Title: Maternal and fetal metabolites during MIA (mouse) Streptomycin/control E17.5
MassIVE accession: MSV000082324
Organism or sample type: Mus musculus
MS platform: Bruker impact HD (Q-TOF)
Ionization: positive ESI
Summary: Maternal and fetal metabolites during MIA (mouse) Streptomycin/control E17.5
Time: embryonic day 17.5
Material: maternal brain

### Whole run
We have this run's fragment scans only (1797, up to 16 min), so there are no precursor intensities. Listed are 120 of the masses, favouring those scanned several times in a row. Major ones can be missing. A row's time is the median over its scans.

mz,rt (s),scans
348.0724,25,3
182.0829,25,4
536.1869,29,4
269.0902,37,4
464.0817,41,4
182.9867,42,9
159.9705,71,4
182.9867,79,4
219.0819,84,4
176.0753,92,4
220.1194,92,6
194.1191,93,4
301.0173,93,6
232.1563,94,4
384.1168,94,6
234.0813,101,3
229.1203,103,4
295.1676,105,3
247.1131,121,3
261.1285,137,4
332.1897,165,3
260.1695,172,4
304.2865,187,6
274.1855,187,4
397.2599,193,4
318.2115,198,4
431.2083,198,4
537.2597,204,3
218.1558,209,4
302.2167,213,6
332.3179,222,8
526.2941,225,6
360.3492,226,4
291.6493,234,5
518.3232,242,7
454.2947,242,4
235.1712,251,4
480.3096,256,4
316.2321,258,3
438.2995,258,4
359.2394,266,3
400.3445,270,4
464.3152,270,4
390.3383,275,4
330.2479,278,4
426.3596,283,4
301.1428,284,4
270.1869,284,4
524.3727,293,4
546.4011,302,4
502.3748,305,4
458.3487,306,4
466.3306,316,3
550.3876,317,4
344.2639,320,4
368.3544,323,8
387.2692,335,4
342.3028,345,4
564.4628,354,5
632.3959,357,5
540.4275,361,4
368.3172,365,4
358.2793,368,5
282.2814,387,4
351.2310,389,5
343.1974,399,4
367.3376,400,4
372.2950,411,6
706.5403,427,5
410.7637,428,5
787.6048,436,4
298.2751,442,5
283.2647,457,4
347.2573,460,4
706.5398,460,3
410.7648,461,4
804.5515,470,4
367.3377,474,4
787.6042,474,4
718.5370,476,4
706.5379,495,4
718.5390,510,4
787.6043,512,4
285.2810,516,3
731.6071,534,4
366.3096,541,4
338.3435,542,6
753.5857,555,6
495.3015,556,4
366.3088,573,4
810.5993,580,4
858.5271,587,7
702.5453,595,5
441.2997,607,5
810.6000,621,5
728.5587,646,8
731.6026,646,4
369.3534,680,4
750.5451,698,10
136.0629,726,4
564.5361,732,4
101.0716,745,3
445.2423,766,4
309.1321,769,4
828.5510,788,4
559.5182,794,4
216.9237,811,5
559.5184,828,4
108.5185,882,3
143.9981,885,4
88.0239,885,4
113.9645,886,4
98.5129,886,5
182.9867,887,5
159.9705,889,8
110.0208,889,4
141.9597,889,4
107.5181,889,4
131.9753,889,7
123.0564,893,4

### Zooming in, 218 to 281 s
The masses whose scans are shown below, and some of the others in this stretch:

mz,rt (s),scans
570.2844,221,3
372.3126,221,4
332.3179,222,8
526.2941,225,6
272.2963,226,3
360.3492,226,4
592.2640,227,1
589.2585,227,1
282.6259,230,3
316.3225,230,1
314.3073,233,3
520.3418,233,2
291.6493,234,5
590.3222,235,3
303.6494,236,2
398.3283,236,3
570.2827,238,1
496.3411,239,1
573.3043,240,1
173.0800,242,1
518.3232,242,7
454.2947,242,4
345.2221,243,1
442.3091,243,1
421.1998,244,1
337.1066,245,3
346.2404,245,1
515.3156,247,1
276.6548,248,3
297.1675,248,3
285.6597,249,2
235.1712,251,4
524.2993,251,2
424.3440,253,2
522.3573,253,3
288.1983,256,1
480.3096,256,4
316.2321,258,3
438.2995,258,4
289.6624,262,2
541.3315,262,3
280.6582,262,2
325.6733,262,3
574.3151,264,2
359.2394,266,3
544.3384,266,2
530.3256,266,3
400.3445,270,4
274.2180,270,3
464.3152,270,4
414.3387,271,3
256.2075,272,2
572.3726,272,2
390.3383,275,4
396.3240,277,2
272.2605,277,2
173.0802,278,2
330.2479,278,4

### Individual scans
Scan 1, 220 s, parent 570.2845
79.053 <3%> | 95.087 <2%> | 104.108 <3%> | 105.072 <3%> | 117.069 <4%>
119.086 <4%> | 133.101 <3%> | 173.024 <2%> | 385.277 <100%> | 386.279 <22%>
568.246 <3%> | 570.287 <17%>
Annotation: The ion is C28H45NO9P+.
Peaks:
m/z 570.287 C28H45NO9P+ precursor
m/z 385.277 C25H37O3+ (C3H8NO6P lost)

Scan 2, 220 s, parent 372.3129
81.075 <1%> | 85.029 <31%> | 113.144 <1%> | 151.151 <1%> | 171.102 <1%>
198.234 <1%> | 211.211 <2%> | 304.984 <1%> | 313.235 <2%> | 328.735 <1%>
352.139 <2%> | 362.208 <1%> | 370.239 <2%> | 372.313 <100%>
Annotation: The ion is C21H42NO4+.
Peaks:
m/z 372.313 C21H42NO4+ precursor
m/z 171.102 C9H15O3+
m/z 85.029 C4H5O2+

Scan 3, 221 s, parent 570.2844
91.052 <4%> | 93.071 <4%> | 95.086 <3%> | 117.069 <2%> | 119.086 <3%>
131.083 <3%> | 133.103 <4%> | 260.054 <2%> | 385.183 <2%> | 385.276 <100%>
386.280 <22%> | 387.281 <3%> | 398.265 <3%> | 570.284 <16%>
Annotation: [M+H]+ of C28H44NO9P. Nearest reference: LPS 22:6; the fit is partial.
Peaks:
m/z 570.284 C28H45NO9P+ precursor
m/z 260.054 C6H15NO8P+
m/z 119.086 C9H11+
m/z 117.069 C9H9+
m/z 95.086 C7H11+
m/z 93.071 C7H9+

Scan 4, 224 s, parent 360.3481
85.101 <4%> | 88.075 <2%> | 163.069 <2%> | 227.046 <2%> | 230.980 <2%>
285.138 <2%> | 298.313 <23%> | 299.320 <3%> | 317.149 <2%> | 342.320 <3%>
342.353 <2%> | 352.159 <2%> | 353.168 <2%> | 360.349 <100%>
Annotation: Tentative composition C21H46NO3+.
Peaks:
m/z 360.349 C21H46NO3+ precursor
m/z 298.313 C19H40NO+ (C2H6O2 lost)
m/z 88.075 C4H10NO+
m/z 85.101 C6H13+

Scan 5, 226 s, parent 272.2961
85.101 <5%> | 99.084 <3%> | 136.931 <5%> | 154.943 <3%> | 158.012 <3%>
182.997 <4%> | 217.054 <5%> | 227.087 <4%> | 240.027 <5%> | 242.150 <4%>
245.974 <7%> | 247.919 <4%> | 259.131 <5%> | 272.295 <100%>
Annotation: Tentative composition C17H38NO+.

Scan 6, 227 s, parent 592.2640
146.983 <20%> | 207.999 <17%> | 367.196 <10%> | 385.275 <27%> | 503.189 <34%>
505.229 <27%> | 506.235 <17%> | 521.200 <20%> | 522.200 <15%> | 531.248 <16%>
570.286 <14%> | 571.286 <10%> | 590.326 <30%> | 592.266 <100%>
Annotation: Tentative composition C28H44NNaO9P+. This ion alone may not settle the call.

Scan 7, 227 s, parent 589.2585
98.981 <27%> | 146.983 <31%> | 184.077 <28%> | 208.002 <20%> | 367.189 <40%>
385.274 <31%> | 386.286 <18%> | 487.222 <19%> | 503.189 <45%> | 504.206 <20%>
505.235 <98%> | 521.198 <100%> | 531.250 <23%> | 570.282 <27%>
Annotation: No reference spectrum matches. Formula: undetermined. Precursor loses C5H8 to 521.198.

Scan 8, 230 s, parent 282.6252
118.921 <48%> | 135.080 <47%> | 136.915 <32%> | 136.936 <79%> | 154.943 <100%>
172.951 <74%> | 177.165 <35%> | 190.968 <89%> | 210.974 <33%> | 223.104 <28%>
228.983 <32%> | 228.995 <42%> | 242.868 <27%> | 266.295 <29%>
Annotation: Likely inorganic or metal-containing ion. This scan alone may not settle the call.

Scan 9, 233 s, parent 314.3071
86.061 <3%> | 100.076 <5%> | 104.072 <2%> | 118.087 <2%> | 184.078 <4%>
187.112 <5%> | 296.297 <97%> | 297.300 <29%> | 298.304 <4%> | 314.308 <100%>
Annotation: Tentative composition C19H40NO2+. This scan alone may not settle the call.
Peaks:
m/z 314.308 C19H40NO2+ precursor
m/z 296.297 C19H38NO+ (H2O lost)
m/z 100.076 C5H10NO+

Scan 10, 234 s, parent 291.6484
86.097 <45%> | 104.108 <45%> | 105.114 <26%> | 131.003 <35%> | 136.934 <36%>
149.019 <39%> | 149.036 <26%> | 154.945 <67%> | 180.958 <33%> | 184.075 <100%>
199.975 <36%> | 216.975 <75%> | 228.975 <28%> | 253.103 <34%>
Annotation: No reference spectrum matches. Formula: undetermined. By mass alone: 86.097 C5H12N+.

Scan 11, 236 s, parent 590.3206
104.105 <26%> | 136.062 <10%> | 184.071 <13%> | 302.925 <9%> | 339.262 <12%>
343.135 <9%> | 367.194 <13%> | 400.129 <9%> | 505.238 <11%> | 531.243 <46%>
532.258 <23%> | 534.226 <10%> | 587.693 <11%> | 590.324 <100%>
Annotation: Tentative composition C30H50NNaO7P+. This scan alone may not settle the call.

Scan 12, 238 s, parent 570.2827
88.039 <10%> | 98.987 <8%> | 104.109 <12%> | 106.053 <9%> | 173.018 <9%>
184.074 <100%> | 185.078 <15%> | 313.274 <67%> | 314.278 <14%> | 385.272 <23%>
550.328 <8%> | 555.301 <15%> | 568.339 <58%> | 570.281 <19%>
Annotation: Tentative composition C28H45NO9P+. This scan alone may not settle the call.
Peaks:
m/z 570.281 C28H45NO9P+ precursor
m/z 313.274 C19H37O3+
m/z 184.074 C5H15NO4P+
m/z 104.109 C5H14NO+
m/z 88.039 C3H6NO2+

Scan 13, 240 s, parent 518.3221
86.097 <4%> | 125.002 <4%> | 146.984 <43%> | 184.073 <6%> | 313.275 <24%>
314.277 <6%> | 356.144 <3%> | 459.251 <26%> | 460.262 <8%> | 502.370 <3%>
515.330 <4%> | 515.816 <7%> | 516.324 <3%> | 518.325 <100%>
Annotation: Likely formula C24H50NO7P ([M+Na]+, ion C24H50NNaO7P+).
Peaks:
m/z 518.325 C24H50NNaO7P+ precursor
m/z 459.251 C21H41NaO7P+ (C3H9N lost)
m/z 313.275 C19H37O3+
m/z 146.984 C2H5NaO4P+
m/z 86.097 C5H12N+

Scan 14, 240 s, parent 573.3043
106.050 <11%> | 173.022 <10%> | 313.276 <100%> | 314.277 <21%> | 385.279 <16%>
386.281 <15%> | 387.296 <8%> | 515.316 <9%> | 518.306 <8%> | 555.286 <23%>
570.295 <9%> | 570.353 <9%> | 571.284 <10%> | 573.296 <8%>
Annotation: Tentatively the lipid LPI 16:0 (C25H49O12P, [M+H]+). This scan alone may not settle the call.
Peaks:
m/z 313.276 C19H37O3+
m/z 173.022 C3H10O6P+

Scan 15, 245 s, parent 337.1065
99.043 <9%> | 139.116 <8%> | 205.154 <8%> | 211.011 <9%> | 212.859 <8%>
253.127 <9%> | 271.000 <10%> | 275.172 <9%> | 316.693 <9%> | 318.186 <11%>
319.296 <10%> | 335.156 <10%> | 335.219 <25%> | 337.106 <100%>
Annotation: Tentative composition C18H18NaO5+. This scan alone may not settle the call.

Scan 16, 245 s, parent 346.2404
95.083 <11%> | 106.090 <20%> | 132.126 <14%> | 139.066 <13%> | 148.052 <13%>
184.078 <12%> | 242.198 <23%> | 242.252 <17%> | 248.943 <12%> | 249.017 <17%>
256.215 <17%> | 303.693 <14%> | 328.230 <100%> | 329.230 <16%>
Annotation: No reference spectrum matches. Tentative formulas, best first: C21H32NO3+, score 0.46. Precursor loses H2O to 328.230.

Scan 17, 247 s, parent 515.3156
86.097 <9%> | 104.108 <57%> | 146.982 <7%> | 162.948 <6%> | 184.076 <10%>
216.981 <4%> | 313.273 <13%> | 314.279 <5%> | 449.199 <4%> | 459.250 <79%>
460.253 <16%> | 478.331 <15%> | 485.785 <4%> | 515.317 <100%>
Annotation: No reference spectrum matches. Formula: undetermined. By mass alone: 104.108 C5H14NO+, 86.097 C5H12N+. Possible markers: 104.108 (choline).

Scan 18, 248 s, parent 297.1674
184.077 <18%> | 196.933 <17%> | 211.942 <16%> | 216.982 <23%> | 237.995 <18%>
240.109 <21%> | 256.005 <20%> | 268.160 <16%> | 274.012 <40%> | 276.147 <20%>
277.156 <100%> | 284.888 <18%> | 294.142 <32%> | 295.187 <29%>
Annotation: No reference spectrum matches. Formula: undetermined.

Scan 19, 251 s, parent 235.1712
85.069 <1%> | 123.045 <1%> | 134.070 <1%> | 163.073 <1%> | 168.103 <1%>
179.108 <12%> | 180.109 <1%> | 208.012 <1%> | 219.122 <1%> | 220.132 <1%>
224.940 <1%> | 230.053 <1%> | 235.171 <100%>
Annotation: [M+H]+ of C15H22O2, probably 3,5-Ditert-butyl-4-hydroxybenzaldehyde, CC(C)(C)c1cc(C=O)cc(C(C)(C)C)c1O. This scan alone may not settle the call.
Chance of each structure for C15H22O2 [M+H]+:
0.73 3,5-Ditert-butyl-4-hydroxybenzaldehyde, CC(C)(C)c1cc(C=O)cc(C(C)(C)C)c1O
0.11 3,5-Di-tert-butylsalicylaldehyde, CC(C)(C)c1cc(C=O)c(O)c(C(C)(C)C)c1
0.16 something else
Peaks:
m/z 235.171 C15H23O2+ precursor
m/z 179.108 C11H15O2+ (*c1cc(C=O)cc(C(C)(C)C)c1O)
m/z 123.045 C7H7O2+ (C8H16 lost)

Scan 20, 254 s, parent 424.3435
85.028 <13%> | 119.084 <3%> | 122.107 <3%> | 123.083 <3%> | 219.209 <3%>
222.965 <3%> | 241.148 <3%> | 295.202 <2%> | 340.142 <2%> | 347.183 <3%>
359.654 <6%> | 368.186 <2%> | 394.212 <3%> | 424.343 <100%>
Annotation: Tentative composition C25H46NO4+.

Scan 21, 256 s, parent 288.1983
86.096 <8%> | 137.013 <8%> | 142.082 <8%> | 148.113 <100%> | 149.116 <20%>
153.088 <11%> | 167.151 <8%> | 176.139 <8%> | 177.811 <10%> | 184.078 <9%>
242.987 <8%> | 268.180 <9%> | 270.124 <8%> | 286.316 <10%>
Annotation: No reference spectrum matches. Formula: undetermined. By mass alone: 148.113 C10H14N+, 86.096 C5H12N+.

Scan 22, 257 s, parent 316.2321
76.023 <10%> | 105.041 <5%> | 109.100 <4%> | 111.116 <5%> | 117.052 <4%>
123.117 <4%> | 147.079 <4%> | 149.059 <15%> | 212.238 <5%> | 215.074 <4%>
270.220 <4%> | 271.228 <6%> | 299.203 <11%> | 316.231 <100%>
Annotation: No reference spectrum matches. Formula: undetermined. By mass alone: 123.117 C9H15+.

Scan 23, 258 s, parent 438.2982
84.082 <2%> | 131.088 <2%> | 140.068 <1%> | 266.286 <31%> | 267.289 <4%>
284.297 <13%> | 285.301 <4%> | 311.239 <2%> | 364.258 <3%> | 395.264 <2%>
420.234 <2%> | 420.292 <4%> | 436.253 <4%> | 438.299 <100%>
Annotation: Tentatively the lipid LPE O-16:1 (C21H44NO6P, [M+H]+). This scan alone may not settle the call.
Peaks:
m/z 438.299 C21H45NO6P+ precursor
m/z 420.292 C21H43NO5P+ (H2O lost)
m/z 284.297 C18H38NO+ (C3H7O5P lost)
m/z 266.286 C18H36N+ (C3H9O6P lost)
m/z 84.082 C5H10N+

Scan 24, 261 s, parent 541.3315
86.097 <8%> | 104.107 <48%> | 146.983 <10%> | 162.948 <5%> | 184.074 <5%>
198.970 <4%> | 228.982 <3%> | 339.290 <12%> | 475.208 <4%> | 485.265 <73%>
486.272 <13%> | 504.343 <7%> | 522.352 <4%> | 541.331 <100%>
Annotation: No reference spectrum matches. Formula: undetermined. By mass alone: 104.107 C5H14NO+, 86.097 C5H12N+. Possible markers: 104.107 (choline).

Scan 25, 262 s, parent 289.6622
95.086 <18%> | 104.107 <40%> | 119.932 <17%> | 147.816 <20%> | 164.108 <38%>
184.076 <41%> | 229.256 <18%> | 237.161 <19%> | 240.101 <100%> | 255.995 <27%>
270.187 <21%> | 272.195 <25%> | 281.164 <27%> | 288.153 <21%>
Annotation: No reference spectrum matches. Formula: undetermined.

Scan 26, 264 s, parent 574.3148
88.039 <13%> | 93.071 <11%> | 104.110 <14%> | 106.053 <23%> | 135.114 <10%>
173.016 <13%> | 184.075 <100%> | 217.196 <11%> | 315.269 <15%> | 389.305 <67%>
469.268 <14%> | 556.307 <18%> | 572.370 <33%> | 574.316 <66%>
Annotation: Tentative composition C28H49NO9P+.
Peaks:
m/z 574.316 C28H49NO9P+ precursor
m/z 556.307 C28H47NO8P+ (H2O lost)
m/z 389.305 C25H41O3+ (C3H8NO6P lost)
m/z 315.269 C22H35O+
m/z 217.196 C16H25+
m/z 184.075 C5H15NO4P+
m/z 93.071 C7H9+
m/z 88.039 C3H6NO2+

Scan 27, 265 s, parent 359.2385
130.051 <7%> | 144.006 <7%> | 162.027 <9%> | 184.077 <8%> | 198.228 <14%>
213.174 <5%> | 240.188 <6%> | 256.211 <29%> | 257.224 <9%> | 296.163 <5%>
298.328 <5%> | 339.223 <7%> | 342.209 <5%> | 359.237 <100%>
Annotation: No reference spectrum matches. Formula: undetermined. By mass alone: 130.051 C5H8NO3+.

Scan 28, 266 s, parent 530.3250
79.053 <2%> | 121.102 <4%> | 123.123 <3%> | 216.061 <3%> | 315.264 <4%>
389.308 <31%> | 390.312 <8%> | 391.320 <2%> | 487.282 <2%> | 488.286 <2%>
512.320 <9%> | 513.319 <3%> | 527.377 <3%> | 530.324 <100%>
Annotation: Tentative composition C27H49NO7P+. This scan alone may not settle the call.
Peaks:
m/z 530.324 C27H49NO7P+ precursor
m/z 487.282 C25H44O7P+ (C2H5N lost)
m/z 391.320 C25H43O3+ (C2H6NO4P lost)
m/z 389.308 C25H41O3+ (C2H8NO4P lost)
m/z 121.102 C9H13+

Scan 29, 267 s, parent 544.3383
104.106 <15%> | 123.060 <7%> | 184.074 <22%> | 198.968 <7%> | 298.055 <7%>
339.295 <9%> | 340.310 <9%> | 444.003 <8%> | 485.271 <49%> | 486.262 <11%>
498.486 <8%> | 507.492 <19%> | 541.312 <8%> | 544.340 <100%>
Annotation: The ion is C26H52NNaO7P+. This scan alone may not settle the call.

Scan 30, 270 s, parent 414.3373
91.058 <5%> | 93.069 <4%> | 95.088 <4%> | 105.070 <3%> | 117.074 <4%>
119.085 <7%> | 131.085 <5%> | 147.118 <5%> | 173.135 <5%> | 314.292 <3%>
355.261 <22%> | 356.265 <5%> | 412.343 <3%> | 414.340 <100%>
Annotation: Tentative composition C27H44NO2+.

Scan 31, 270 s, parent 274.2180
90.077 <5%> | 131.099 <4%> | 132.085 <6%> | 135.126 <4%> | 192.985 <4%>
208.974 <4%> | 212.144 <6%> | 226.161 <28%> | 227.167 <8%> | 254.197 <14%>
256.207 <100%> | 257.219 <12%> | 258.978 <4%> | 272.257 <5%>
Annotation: Tentative composition C18H28NO+. This scan alone may not settle the call.
Peaks:
m/z 256.207 C18H26N+ (H2O lost)
m/z 226.161 C16H20N+
m/z 212.144 C15H18N+

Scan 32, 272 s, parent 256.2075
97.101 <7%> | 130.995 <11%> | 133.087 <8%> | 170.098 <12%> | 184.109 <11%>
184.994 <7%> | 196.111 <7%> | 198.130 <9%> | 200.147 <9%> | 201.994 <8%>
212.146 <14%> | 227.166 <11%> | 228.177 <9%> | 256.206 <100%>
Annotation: Tentative composition C18H26N+.

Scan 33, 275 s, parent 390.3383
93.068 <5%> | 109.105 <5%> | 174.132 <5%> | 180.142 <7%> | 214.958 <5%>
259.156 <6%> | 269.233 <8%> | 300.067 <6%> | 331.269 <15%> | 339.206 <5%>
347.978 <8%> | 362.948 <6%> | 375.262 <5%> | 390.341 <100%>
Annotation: Tentative composition C25H44NO2+.

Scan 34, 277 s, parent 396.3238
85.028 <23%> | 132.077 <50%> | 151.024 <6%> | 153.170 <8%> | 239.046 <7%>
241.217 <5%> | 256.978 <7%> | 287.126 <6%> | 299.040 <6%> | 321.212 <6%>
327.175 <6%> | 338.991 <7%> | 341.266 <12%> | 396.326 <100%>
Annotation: Tentative composition C22H42N3O3+.
Peaks:
m/z 396.326 C22H42N3O3+ precursor
m/z 241.217 C15H29O2+ (C7H13N3O lost)
m/z 132.077 C4H10N3O2+

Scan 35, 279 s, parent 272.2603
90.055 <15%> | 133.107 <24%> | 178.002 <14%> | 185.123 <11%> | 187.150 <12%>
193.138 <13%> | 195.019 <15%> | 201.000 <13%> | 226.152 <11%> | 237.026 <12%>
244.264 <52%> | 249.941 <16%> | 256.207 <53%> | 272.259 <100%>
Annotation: Tentative composition C16H34NO2+. Much of the strong signal is not assigned to this ion.

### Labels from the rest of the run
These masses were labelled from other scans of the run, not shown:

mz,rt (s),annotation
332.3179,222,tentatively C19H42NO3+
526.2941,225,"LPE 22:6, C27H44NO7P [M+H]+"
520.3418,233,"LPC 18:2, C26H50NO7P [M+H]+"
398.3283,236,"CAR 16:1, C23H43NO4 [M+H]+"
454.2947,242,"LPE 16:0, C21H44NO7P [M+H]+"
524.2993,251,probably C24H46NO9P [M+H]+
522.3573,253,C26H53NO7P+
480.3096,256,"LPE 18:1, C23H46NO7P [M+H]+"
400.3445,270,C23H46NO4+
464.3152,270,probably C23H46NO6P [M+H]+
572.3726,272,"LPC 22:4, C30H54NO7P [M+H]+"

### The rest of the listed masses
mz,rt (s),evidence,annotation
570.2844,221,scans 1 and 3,"tentatively LPS 22:6 or an isomer, C28H44NO9P [M+H]+"
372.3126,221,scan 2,C21H42NO4+
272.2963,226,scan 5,tentatively C17H38NO+
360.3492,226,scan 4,tentatively C21H46NO3+
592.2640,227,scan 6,tentatively C28H44NNaO9P+
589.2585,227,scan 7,no label
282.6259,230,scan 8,probably an inorganic or metal-containing ion
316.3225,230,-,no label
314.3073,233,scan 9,tentatively C19H40NO2+
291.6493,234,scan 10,no label
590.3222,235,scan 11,tentatively C30H50NNaO7P+
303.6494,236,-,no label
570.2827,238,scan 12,tentatively C28H45NO9P+
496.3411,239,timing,probably [M+H]+ of the molecule that gives 518.3232 (C24H50NO7P)
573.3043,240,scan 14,"tentatively LPI 16:0, C25H49O12P [M+H]+"
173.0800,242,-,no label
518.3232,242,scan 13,probably C24H50NO7P [M+Na]+
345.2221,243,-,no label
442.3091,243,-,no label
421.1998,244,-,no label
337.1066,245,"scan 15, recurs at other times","tentatively C18H18NaO5+ (perhaps background, or a peak's tail)"
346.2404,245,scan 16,no label
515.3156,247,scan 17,no label
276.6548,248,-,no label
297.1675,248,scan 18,no label
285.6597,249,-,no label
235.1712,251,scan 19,"likely 3,5-Ditert-butyl-4-hydroxybenzaldehyde, C15H22O2 [M+H]+, usually a lab contaminant"
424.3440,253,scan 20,tentatively C25H46NO4+
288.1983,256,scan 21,no label
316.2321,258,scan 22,no label
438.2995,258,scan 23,"tentatively LPE O-16:1, C21H44NO6P [M+H]+"
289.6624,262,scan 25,no label
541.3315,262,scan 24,no label
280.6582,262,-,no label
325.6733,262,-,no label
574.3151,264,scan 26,tentatively C28H49NO9P+
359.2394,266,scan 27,no label
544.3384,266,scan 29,probably C26H52NNaO7P+
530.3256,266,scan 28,tentatively C27H49NO7P+
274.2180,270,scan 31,tentatively C18H28NO+
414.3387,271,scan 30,tentatively C27H44NO2+
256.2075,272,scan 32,tentatively C18H26N+
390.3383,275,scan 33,tentatively C25H44NO2+
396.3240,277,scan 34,tentatively C22H42N3O3+
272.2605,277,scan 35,tentatively C16H34NO2+ (the spectrum may be mixed)
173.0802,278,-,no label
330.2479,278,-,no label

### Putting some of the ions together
- At 242 s, 2 masses probably come from one molecule, C24H50NO7P: 518.3232 [M+Na]+ and 496.3411 [M+H]+.